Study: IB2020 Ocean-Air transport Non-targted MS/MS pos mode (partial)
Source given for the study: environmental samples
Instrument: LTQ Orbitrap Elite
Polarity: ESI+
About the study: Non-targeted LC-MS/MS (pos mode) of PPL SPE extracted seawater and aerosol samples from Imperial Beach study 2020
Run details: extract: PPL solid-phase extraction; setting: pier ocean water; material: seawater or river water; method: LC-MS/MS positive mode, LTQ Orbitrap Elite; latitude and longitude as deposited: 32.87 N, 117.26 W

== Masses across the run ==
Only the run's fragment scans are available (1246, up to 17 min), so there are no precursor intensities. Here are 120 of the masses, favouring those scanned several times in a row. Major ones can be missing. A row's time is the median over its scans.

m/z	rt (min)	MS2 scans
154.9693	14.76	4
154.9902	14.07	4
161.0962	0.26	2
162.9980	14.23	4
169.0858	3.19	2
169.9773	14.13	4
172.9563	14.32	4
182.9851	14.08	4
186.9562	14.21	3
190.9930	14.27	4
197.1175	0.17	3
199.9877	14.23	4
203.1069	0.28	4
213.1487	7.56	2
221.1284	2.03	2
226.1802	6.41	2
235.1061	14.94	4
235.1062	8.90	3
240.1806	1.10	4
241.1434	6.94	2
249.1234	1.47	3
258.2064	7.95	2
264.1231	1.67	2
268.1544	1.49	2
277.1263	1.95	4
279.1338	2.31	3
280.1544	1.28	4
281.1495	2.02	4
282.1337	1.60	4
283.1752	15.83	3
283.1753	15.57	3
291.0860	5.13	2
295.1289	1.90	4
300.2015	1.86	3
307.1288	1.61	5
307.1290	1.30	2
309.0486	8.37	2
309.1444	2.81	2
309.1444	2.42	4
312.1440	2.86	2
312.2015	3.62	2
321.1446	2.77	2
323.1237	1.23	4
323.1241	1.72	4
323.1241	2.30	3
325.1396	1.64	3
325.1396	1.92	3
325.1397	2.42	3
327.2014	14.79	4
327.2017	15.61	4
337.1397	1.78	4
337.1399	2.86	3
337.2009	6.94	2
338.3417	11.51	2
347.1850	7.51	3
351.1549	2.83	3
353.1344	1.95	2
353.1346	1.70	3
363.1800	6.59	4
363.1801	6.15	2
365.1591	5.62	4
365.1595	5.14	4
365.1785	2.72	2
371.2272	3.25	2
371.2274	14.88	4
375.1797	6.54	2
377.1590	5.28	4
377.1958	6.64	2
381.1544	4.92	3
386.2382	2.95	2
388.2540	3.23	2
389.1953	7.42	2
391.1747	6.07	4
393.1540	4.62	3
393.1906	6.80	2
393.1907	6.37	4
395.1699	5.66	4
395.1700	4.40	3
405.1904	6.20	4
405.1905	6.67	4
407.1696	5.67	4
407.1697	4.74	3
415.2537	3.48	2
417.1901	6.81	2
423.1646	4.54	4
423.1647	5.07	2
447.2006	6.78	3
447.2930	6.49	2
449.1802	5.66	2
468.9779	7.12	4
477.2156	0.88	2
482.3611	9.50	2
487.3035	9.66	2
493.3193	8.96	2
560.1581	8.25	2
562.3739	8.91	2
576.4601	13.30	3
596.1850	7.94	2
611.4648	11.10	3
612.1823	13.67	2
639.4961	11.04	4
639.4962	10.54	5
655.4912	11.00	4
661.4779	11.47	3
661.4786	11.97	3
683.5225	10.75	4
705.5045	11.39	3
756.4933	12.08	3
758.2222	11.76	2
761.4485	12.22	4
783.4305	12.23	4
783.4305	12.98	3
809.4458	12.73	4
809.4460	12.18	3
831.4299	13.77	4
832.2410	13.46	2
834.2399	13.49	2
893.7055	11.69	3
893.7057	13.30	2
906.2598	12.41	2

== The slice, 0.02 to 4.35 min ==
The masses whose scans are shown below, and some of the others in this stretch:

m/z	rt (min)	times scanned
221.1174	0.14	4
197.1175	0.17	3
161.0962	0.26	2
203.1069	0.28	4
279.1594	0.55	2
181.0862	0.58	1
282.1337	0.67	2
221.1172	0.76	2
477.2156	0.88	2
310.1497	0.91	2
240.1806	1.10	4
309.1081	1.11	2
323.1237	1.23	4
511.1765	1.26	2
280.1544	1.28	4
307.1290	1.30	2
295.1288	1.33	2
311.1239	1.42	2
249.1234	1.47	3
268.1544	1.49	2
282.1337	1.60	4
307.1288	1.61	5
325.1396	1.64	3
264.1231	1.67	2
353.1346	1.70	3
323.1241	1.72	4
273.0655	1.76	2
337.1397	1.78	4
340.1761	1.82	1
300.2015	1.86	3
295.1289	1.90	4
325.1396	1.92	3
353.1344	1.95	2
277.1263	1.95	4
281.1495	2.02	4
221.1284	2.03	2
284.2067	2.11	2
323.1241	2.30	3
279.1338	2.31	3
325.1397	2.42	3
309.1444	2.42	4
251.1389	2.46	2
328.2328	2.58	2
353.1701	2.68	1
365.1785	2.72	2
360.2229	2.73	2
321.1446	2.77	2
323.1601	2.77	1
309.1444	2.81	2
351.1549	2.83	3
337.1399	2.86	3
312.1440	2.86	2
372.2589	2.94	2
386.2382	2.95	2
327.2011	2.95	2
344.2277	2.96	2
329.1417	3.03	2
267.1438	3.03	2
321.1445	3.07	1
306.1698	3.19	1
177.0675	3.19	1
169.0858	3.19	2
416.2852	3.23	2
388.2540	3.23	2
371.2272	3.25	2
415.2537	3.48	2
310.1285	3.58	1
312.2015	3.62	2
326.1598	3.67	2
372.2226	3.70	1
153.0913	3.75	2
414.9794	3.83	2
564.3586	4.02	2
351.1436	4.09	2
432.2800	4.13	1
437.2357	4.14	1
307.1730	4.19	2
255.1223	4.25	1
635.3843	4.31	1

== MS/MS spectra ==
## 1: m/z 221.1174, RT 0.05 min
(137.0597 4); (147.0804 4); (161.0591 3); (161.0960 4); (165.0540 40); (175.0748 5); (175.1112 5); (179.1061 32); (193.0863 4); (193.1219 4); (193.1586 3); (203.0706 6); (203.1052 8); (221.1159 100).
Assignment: Ion formula C13H17O3+; adduct and structure open. (p = 1.00).
Assigned peaks:
137.0597 = C8H9O2+ loss of C5H8O
147.0804 = C10H11O+ loss of C3H6O2
161.0591 = C10H9O2+ loss of C3H8O
161.0960 = C11H13O+ loss of C2H4O2
165.0540 = C9H9O3+ loss of C4H8
175.0748 = C11H11O2+ loss of C2H6O
175.1112 = C12H15O+ loss of CH2O2
179.1061 = C11H15O2+ loss of C2H2O
193.1219 = C12H17O2+ loss of CO
203.1052 = C13H15O2+ loss of H2O
221.1159 = C13H17O3+ precursor

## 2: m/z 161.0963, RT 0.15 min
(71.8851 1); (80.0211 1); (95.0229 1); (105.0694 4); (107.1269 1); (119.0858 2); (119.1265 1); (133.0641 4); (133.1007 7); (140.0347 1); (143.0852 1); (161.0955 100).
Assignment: Ion formula C11H13O+; adduct and structure open. May be an in-source fragment. (p = 1.00).
Assigned peaks:
105.0694 = C8H9+ loss of C3H4O
119.0858 = C9H11+ loss of C2H2O
133.0641 = C9H9O+ loss of C2H4
133.1007 = C10H13+ loss of CO
143.0852 = C11H11+ loss of H2O
161.0955 = C11H13O+ precursor

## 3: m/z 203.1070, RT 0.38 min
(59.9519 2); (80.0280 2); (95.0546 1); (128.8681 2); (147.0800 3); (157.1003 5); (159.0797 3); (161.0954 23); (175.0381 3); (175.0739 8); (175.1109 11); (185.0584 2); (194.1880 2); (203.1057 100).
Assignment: Ion formula C13H15O2+; adduct and structure open. (p = 1.00).
Assigned peaks:
147.0800 = C10H11O+ loss of C3H4O
157.1003 = C12H13+ loss of CH2O2
159.0797 = C11H11O+ loss of C2H4O
161.0954 = C11H13O+ loss of C2H2O
175.0739 = C11H11O2+ loss of C2H4
175.1109 = C12H15O+ loss of CO
203.1057 = C13H15O2+ precursor

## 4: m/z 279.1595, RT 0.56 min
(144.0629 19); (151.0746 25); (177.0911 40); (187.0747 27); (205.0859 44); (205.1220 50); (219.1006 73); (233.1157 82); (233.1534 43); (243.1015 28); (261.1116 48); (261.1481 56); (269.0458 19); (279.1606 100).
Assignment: Ion formula C16H23O4+; adduct and structure open. (p = 1.00).
Assigned peaks:
151.0746 = C9H11O2+
177.0911 = C11H13O2+
205.0859 = C12H13O3+ loss of C4H10O
205.1220 = C13H17O2+ loss of C3H6O2
219.1006 = C13H15O3+ loss of C3H8O
233.1157 = C14H17O3+ loss of C2H6O
233.1534 = C15H21O2+ loss of CH2O2
261.1481 = C16H21O3+ loss of H2O
279.1606 = C16H23O4+ precursor

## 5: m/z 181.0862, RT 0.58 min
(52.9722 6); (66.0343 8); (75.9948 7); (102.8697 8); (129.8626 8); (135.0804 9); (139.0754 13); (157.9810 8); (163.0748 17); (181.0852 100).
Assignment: Ion formula C10H13O3+; adduct and structure open. (p = 0.99).
Assigned peaks:
135.0804 = C9H11O+ loss of CH2O2
139.0754 = C8H11O2+ loss of C2H2O
163.0748 = C10H11O2+ loss of H2O
181.0852 = C10H13O3+ precursor
Structure candidates for C10H12O3 [M+H]+, most likely first:
2',5'-Dimethoxyacetophenone, COc1ccc(OC)c(C(C)=O)c1 0.10
1-(2-hydroxy-6-methoxy-4-methylphenyl)ethan-1-one, COc1cc(C)cc(O)c1C(C)=O 0.05
COc1cc(C)c(C(C)=O)c(O)c1 0.04
other 0.81

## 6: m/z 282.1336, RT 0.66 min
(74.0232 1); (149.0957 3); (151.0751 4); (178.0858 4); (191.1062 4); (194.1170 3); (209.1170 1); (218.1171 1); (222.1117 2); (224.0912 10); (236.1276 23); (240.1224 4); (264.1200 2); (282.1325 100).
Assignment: Ion C14H20NO5+, likely [M+H]+ of C14H19NO5; structure open. (p = 0.94). Likely class: Carboxylic acids and derivatives.
Assigned peaks:
74.0232 = C2H4NO2+
149.0957 = C10H13O+
151.0751 = C9H11O2+
178.0858 = C10H12NO2+
191.1062 = C12H15O2+ loss of C2H5NO3
194.1170 = C11H16NO2+ loss of C3H4O3
209.1170 = C12H17O3+ loss of C2H3NO2
218.1171 = C13H16NO2+ loss of CH2O2 + H2O
222.1117 = C12H16NO3+ loss of C2H4O2
224.0912 = C11H14NO4+ loss of C3H6O
236.1276 = C13H18NO3+ loss of CH2O2
240.1224 = C12H18NO4+ loss of C2H2O
282.1325 = C14H20NO5+ precursor
Structure candidates for C14H19NO5 [M+H]+, most likely first:
CC(=O)C=CC=C(C)C1CNC(C(=O)O)C1CC(=O)O (in silico) 0.22
other 0.78

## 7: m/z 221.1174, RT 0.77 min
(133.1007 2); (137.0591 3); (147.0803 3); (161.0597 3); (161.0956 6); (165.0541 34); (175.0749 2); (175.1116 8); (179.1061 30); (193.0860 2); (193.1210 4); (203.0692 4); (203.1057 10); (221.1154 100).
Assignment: Ion formula C13H17O3+; adduct and structure open. (p = 1.00).
Assigned peaks:
133.1007 = C10H13+ loss of C3H4O3
137.0591 = C8H9O2+ loss of C5H8O
147.0803 = C10H11O+ loss of C3H6O2
161.0597 = C10H9O2+ loss of C3H8O
161.0956 = C11H13O+ loss of C2H4O2
165.0541 = C9H9O3+ loss of C4H8
175.0749 = C11H11O2+ loss of C2H6O
175.1116 = C12H15O+ loss of CH2O2
179.1061 = C11H15O2+ loss of C2H2O
193.0860 = C11H13O3+ loss of C2H4
193.1210 = C12H17O2+ loss of CO
203.1057 = C13H15O2+ loss of H2O
221.1154 = C13H17O3+ precursor

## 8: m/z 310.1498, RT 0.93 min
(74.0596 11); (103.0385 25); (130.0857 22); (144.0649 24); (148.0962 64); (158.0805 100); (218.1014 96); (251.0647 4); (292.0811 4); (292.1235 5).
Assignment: Ion C12H24NO8+, likely [M+H]+ of C12H23NO8; structure open. (p = 0.91).
Assigned peaks:
74.0596 = C3H8NO+
103.0385 = C4H7O3+
130.0857 = C6H12NO2+
144.0649 = C6H10NO3+
148.0962 = C6H14NO3+
158.0805 = C7H12NO3+
218.1014 = C9H16NO5+ loss of C3H8O3
Structure candidates for C12H23NO8 [M+H]+, most likely first:
COC1OC(CC2(CO)NCC(O)C2O)C(O)C(O)C1O 0.07
COC1OC(CN2CC(O)C(O)C2CO)C(O)C(O)C1O 0.05
other 0.88

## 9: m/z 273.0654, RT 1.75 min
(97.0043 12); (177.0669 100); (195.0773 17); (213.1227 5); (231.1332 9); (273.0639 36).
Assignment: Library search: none. Tentative formulas, best first: C8H19O6P2+, score 0.50.

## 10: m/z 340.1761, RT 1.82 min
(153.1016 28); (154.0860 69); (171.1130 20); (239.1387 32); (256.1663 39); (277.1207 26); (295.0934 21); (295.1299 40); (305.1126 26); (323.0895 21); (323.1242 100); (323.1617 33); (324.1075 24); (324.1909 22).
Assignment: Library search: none. No formula scored well. Small ions: 154.0860 C8H12NO2+, 153.1016 C8H13N2O+.

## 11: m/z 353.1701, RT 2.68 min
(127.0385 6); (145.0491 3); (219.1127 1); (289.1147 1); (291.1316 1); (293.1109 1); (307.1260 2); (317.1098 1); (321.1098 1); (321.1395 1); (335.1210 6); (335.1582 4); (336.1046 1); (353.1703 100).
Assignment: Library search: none. No formula scored well. Losses from the precursor: H2O to 335.1582, C2H6O to 307.1260. Small ions: 145.0491 C6H9O4+, 127.0385 C6H7O3+.

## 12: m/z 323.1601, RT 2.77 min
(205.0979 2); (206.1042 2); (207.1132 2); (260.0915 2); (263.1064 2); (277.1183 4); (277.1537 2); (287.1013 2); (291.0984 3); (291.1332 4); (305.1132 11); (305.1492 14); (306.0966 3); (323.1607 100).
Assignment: Best ion formula, uncertain: C16H23N2O5+.

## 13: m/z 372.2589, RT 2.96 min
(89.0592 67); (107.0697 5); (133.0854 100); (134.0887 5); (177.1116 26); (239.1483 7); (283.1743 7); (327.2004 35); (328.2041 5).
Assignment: Ion C16H38NO8+, likely [M+NH4]+ of C16H34O8; structure open. (p = 0.98). Likely class: Organooxygen compounds.
Assigned peaks:
89.0592 = C4H9O2+
107.0697 = C4H11O3+
133.0854 = C6H13O3+
177.1116 = C8H17O4+
239.1483 = C10H23O6+
283.1743 = C12H27O7+ loss of C4H11NO
327.2004 = C14H31O8+ loss of C2H7N

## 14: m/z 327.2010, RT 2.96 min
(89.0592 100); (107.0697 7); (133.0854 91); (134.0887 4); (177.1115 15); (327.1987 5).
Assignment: Ion formula C14H31O8+; adduct and structure open. (p = 1.00). Likely class: Organooxygen compounds.
Assigned peaks:
89.0592 = C4H9O2+
107.0697 = C4H11O3+
133.0854 = C6H13O3+
177.1115 = C8H17O4+
327.1987 = C14H31O8+ precursor

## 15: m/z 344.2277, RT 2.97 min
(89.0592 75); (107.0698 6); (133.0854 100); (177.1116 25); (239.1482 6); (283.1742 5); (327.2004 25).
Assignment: C14H30O8, seen as [M+NH4]+; assigned to heptaethylene glycol, OCCOCCOCCOCCOCCOCCOCCO. (p = 0.96). Likely class: Organooxygen compounds.
Assigned peaks:
89.0592 = C4H9O2+
107.0698 = C4H11O3+
133.0854 = C6H13O3+
177.1116 = C8H17O4+
239.1482 = C10H23O6+
283.1742 = C12H27O7+ loss of C2H7NO
327.2004 = C14H31O8+ loss of NH3
Structure candidates for C14H30O8 [M+NH4]+, most likely first:
heptaethylene glycol, OCCOCCOCCOCCOCCOCCOCCO 0.96
other 0.04

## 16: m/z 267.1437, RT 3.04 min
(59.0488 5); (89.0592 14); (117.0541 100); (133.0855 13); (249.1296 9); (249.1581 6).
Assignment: Ion C11H23O7+, likely [M+H]+ of C11H22O7; structure open. (p = 0.99). Likely class: Carboxylic acids and derivatives.
Assigned peaks:
59.0488 = C3H7O+
89.0592 = C4H9O2+
117.0541 = C5H9O3+
133.0855 = C6H13O3+

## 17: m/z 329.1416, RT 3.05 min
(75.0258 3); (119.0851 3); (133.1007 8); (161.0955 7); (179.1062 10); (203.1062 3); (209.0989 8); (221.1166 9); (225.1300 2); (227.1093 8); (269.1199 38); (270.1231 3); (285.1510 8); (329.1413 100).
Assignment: Precursor ion composition C16H25O5S+; no structure assigned.
Assigned peaks:
75.0258 = C3H7S+
119.0851 = C9H11+
133.1007 = C10H13+
161.0955 = C11H13O+
179.1062 = C11H15O2+
203.1062 = C13H15O2+
209.0989 = C12H17OS+
221.1166 = C13H17O3+
225.1300 = C13H21OS+
227.1093 = C12H19O2S+
269.1199 = C14H21O3S+ loss of C2H4O2
285.1510 = C15H25O3S+ loss of CO2
329.1413 = C16H25O5S+ precursor

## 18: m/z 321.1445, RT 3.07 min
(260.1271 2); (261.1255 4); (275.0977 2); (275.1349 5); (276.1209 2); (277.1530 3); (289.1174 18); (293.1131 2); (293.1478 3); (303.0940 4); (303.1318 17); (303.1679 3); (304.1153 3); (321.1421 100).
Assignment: Ion formula C16H21N2O5+; adduct and structure open.

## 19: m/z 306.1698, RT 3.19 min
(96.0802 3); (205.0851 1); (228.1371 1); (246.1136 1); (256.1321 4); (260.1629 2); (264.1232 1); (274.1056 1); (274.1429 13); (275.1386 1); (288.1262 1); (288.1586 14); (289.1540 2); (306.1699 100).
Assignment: Ion C17H24NO4+, likely [M+H]+ of C17H23NO4; structure open. (p = 0.92).
Assigned peaks:
96.0802 = C6H10N+
205.0851 = C12H13O3+
228.1371 = C15H18NO+ loss of C2H6O3
256.1321 = C16H18NO2+
260.1629 = C16H22NO2+ loss of CH2O2
274.1429 = C16H20NO3+ loss of CH4O
288.1586 = C17H22NO3+ loss of H2O
306.1699 = C17H24NO4+ precursor
Structure candidates for C17H23NO4 [M+H]+, most likely first:
COC1CC=C2CCN3CCCC4(O)COC(=O)C=C4C23C1 0.21
COC1CC=C2CCN3CCCC4(CO)OC(=O)C=C4C23C1 0.06
CCC1=CC2CC3(OC(=O)C=C13)C1CCC(C(OC)OC)N21 0.04
COC(=O)CCC1CC2=CC(=O)OC23CC1N1CCCCC13 (in silico) 0.03
other 0.66

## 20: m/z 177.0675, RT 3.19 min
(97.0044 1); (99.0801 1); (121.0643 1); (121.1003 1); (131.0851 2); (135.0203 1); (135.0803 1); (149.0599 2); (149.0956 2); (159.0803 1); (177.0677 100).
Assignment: Ion formula C7H14O3P+; adduct and structure open. May be an in-source fragment.

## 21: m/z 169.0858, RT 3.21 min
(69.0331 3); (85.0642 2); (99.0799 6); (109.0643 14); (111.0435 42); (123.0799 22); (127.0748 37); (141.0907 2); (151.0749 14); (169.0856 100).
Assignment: Ion C9H13O3+, likely [M+H]+ of C9H12O3; structure open. (p = 0.82).
Assigned peaks:
69.0331 = C4H5O+
85.0642 = C5H9O+ loss of C4H4O2
99.0799 = C6H11O+ loss of C3H2O2
109.0643 = C7H9O+ loss of C2H4O2
111.0435 = C6H7O2+ loss of C3H6O
123.0799 = C8H11O+ loss of CH2O2
127.0748 = C7H11O2+ loss of C2H2O
141.0907 = C8H13O2+ loss of CO
151.0749 = C9H11O2+ loss of H2O
169.0856 = C9H13O3+ precursor
Structure candidates for C9H12O3 [M+H]+, most likely first:
3-methyl-2-(3-oxobutyl)-2H-furan-5-one, CC(=O)CCC1OC(=O)C=C1C 0.11
3,5-dimethyl-5-(2-oxopropyl)furan-2-one, CC(=O)CC1(C)C=C(C)C(=O)O1 0.04
8-oxaspiro[4.5]decane-7,9-dione, O=C1CC2(CCCC2)CC(=O)O1 0.03
other 0.82

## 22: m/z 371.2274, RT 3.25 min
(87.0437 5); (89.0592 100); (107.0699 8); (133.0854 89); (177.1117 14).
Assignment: [M+H]+ of C16H34O9: Octaethylene glycol, OCCOCCOCCOCCOCCOCCOCCOCCO, or an isomer much like it. (p = 0.93). Likely class: Organooxygen compounds.
Assigned peaks:
87.0437 = C4H7O2+
89.0592 = C4H9O2+
107.0699 = C4H11O3+
133.0854 = C6H13O3+
177.1117 = C8H17O4+
Structure candidates for C16H34O9 [M+H]+, most likely first:
Octaethylene glycol, OCCOCCOCCOCCOCCOCCOCCOCCO 0.46
other 0.54

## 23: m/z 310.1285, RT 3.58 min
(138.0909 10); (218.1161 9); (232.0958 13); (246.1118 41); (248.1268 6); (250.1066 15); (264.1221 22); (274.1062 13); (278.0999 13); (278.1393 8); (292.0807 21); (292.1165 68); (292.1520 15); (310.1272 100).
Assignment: Ion formula C15H20NO6+; adduct and structure open. (p = 1.00).
Assigned peaks:
138.0909 = C8H12NO+
218.1161 = C13H16NO2+ loss of C2H4O4
232.0958 = C13H14NO3+ loss of C2H6O3
246.1118 = C14H16NO3+ loss of CH2O2 + H2O
248.1268 = C14H18NO3+ loss of CH2O3
250.1066 = C13H16NO4+ loss of C2H4O2
264.1221 = C14H18NO4+ loss of CH2O2
274.1062 = C15H16NO4+ loss of 2 H2O
292.1165 = C15H18NO5+ loss of H2O
310.1272 = C15H20NO6+ precursor

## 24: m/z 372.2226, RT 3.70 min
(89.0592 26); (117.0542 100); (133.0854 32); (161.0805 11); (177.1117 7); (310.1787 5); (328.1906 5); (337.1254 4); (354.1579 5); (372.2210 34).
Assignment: Ion C15H34NO9+, likely [M+NH4]+ of C15H30O9; structure open. (p = 0.98). Likely class: Carboxylic acids and derivatives.
Assigned peaks:
89.0592 = C4H9O2+
117.0542 = C5H9O3+
133.0854 = C6H13O3+
161.0805 = C7H13O4+
177.1117 = C8H17O4+
372.2210 = C15H34NO9+ precursor
Structure candidates for C15H30O9 [M+NH4]+, most likely first:
COC(=O)COCCOCCOCCOCCOCCOCCO 0.23
O=C(O)CCOCCOCCOCCOCCOCCOCCO 0.16
other 0.61

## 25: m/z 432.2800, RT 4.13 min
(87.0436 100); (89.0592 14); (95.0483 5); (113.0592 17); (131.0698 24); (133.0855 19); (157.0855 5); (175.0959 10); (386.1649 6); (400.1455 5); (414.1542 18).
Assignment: [M+NH4]+ of C18H38O10; best candidate, uncertain: Nonaethylene glycol, OCCOCCOCCOCCOCCOCCOCCOCCOCCO. (p = 0.60). Likely class: Organooxygen compounds.
Assigned peaks:
87.0436 = C4H7O2+
89.0592 = C4H9O2+
95.0483 = C6H7O+
113.0592 = C6H9O2+
131.0698 = C6H11O3+
133.0855 = C6H13O3+
157.0855 = C8H13O3+
175.0959 = C8H15O4+
Structure candidates for C18H38O10 [M+NH4]+, most likely first:
Nonaethylene glycol, OCCOCCOCCOCCOCCOCCOCCOCCOCCO 0.60
other 0.40

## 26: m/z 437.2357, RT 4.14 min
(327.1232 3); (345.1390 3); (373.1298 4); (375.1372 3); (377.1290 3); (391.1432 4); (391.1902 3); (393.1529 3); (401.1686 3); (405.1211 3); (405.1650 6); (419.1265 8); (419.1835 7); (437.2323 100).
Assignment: Comes out with scan 25, and together they fit one molecule, C18H38O10, as [M+NH4]+ there and [M+Na]+ here. The ion is then C18H38NaO10+.

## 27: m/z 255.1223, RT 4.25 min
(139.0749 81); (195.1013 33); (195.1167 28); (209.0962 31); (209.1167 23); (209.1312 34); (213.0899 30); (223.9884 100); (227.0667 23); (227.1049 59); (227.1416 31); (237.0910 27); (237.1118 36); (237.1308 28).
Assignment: Best ion formula, uncertain: C13H19O5+. This ion alone may not settle the call.

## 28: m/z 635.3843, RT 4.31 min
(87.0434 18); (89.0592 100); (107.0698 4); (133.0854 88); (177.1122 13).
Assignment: [M+H]+ of C28H58O15, probably HO-PEG14-OH, OCCOCCOCCOCCOCCOCCOCCOCCOCCOCCOCCOCCOCCOCCO. (p = 0.81). Likely class: Organooxygen compounds.
Assigned peaks:
87.0434 = C4H7O2+
89.0592 = C4H9O2+
107.0698 = C4H11O3+
133.0854 = C6H13O3+
177.1122 = C8H17O4+
Structure candidates for C28H58O15 [M+H]+, most likely first:
HO-PEG14-OH, OCCOCCOCCOCCOCCOCCOCCOCCOCCOCCOCCOCCOCCOCCO 0.81
other 0.19

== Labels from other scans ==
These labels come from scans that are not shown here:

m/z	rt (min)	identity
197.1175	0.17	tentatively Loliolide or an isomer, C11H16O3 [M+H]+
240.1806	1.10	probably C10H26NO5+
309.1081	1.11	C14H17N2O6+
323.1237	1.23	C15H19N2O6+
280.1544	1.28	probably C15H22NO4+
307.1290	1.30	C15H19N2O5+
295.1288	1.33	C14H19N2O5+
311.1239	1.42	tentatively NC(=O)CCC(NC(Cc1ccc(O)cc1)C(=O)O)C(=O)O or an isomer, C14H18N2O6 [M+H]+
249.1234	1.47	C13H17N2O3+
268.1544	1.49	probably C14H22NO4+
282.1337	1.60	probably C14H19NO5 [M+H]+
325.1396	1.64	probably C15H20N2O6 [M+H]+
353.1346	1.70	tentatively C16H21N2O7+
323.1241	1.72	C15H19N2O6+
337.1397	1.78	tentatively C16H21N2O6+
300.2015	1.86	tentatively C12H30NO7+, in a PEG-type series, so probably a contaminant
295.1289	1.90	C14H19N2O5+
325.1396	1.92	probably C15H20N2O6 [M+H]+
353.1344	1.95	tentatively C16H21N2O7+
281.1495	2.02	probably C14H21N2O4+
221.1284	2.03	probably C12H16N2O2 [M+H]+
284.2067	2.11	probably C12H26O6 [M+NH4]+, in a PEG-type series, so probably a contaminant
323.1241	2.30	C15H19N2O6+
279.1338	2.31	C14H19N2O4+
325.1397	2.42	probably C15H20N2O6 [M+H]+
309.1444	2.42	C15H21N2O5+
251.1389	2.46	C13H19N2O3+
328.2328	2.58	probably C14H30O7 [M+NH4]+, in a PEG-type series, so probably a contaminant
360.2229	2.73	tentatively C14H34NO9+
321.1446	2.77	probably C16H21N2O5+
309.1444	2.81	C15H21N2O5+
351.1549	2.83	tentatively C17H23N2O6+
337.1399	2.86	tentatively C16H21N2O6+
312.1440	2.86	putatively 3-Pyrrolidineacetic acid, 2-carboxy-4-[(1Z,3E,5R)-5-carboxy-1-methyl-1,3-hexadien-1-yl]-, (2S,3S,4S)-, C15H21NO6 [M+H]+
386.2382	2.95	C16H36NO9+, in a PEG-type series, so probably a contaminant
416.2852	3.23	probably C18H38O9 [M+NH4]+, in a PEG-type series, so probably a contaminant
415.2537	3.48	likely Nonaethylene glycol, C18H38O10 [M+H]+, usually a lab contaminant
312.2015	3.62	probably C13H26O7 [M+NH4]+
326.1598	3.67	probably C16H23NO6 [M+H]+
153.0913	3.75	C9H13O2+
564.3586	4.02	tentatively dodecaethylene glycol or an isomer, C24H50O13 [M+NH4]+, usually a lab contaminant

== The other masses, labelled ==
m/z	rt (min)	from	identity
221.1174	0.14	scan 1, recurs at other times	C13H17O3+ (perhaps background, or a peak's tail)
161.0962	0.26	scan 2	C11H13O+
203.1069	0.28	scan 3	C13H15O2+
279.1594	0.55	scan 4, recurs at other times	C16H23O4+ (perhaps background, or a peak's tail)
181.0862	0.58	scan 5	C10H13O3+
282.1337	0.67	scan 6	probably C14H19NO5 [M+H]+
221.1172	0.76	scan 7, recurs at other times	C13H17O3+ (perhaps background, or a peak's tail)
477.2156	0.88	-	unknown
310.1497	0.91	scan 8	probably C12H23NO8 [M+H]+
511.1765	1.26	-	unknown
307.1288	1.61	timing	probably [M+H-H2O]+ of the molecule that gives 325.1396 (C15H20N2O6)
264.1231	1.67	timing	probably [M+H-H2O]+ of the molecule that gives 282.1337 (C14H19NO5)
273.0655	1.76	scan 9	unknown
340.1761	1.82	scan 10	unknown
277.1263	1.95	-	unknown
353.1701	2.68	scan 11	unknown
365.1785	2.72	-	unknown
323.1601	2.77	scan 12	tentatively C16H23N2O5+
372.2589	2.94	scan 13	probably C16H34O8 [M+NH4]+, in a PEG-type series, so probably a contaminant
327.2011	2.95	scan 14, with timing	probably [M+H]+ of the molecule that gives 344.2277 (heptaethylene glycol), usually a lab contaminant
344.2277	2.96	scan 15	heptaethylene glycol, C14H30O8 [M+NH4]+, usually a lab contaminant
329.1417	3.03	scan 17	C16H25O5S+
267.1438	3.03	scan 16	probably C11H22O7 [M+H]+
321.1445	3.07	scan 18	probably C16H21N2O5+
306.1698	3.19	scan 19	probably C17H23NO4 [M+H]+
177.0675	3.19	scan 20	probably C7H14O3P+
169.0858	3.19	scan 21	probably C9H12O3 [M+H]+
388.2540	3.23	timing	probably [M+NH4]+ of the molecule that gives 371.2272 (Octaethylene glycol or an isomer), usually a lab contaminant
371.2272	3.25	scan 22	Octaethylene glycol or an isomer, C16H34O9 [M+H]+, usually a lab contaminant
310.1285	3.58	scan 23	C15H20NO6+
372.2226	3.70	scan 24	probably C15H30O9 [M+NH4]+
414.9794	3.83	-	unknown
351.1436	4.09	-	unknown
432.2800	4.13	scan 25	tentatively Nonaethylene glycol, C18H38O10 [M+NH4]+, usually a lab contaminant
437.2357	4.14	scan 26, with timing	probably [M+Na]+ of the molecule that gives 432.2800 (tentatively Nonaethylene glycol), usually a lab contaminant
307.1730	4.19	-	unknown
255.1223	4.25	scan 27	tentatively C13H19O5+
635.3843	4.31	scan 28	likely HO-PEG14-OH, C28H58O15 [M+H]+, usually a lab contaminant

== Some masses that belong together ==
- At 1.60 min, 2 masses probably come from one molecule, C14H19NO5: 282.1337 [M+H]+ and 264.1231 [M+H-H2O]+.
- At 1.64 min, 2 masses probably come from one molecule, C15H20N2O6: 325.1396 [M+H]+ and 307.1288 [M+H-H2O]+.
- At 2.96 min, 2 masses probably come from one molecule, heptaethylene glycol (C14H30O8), usually a lab contaminant: 344.2277 [M+NH4]+ and 327.2011 [M+H]+.
- At 3.25 min, 2 masses probably come from one molecule, Octaethylene glycol or an isomer (C16H34O9), usually a lab contaminant: 371.2272 [M+H]+ and 388.2540 [M+NH4]+.
- At 4.13 min, 2 masses probably come from one molecule, tentatively Nonaethylene glycol (C18H38O10), usually a lab contaminant: 432.2800 [M+NH4]+ and 437.2357 [M+Na]+.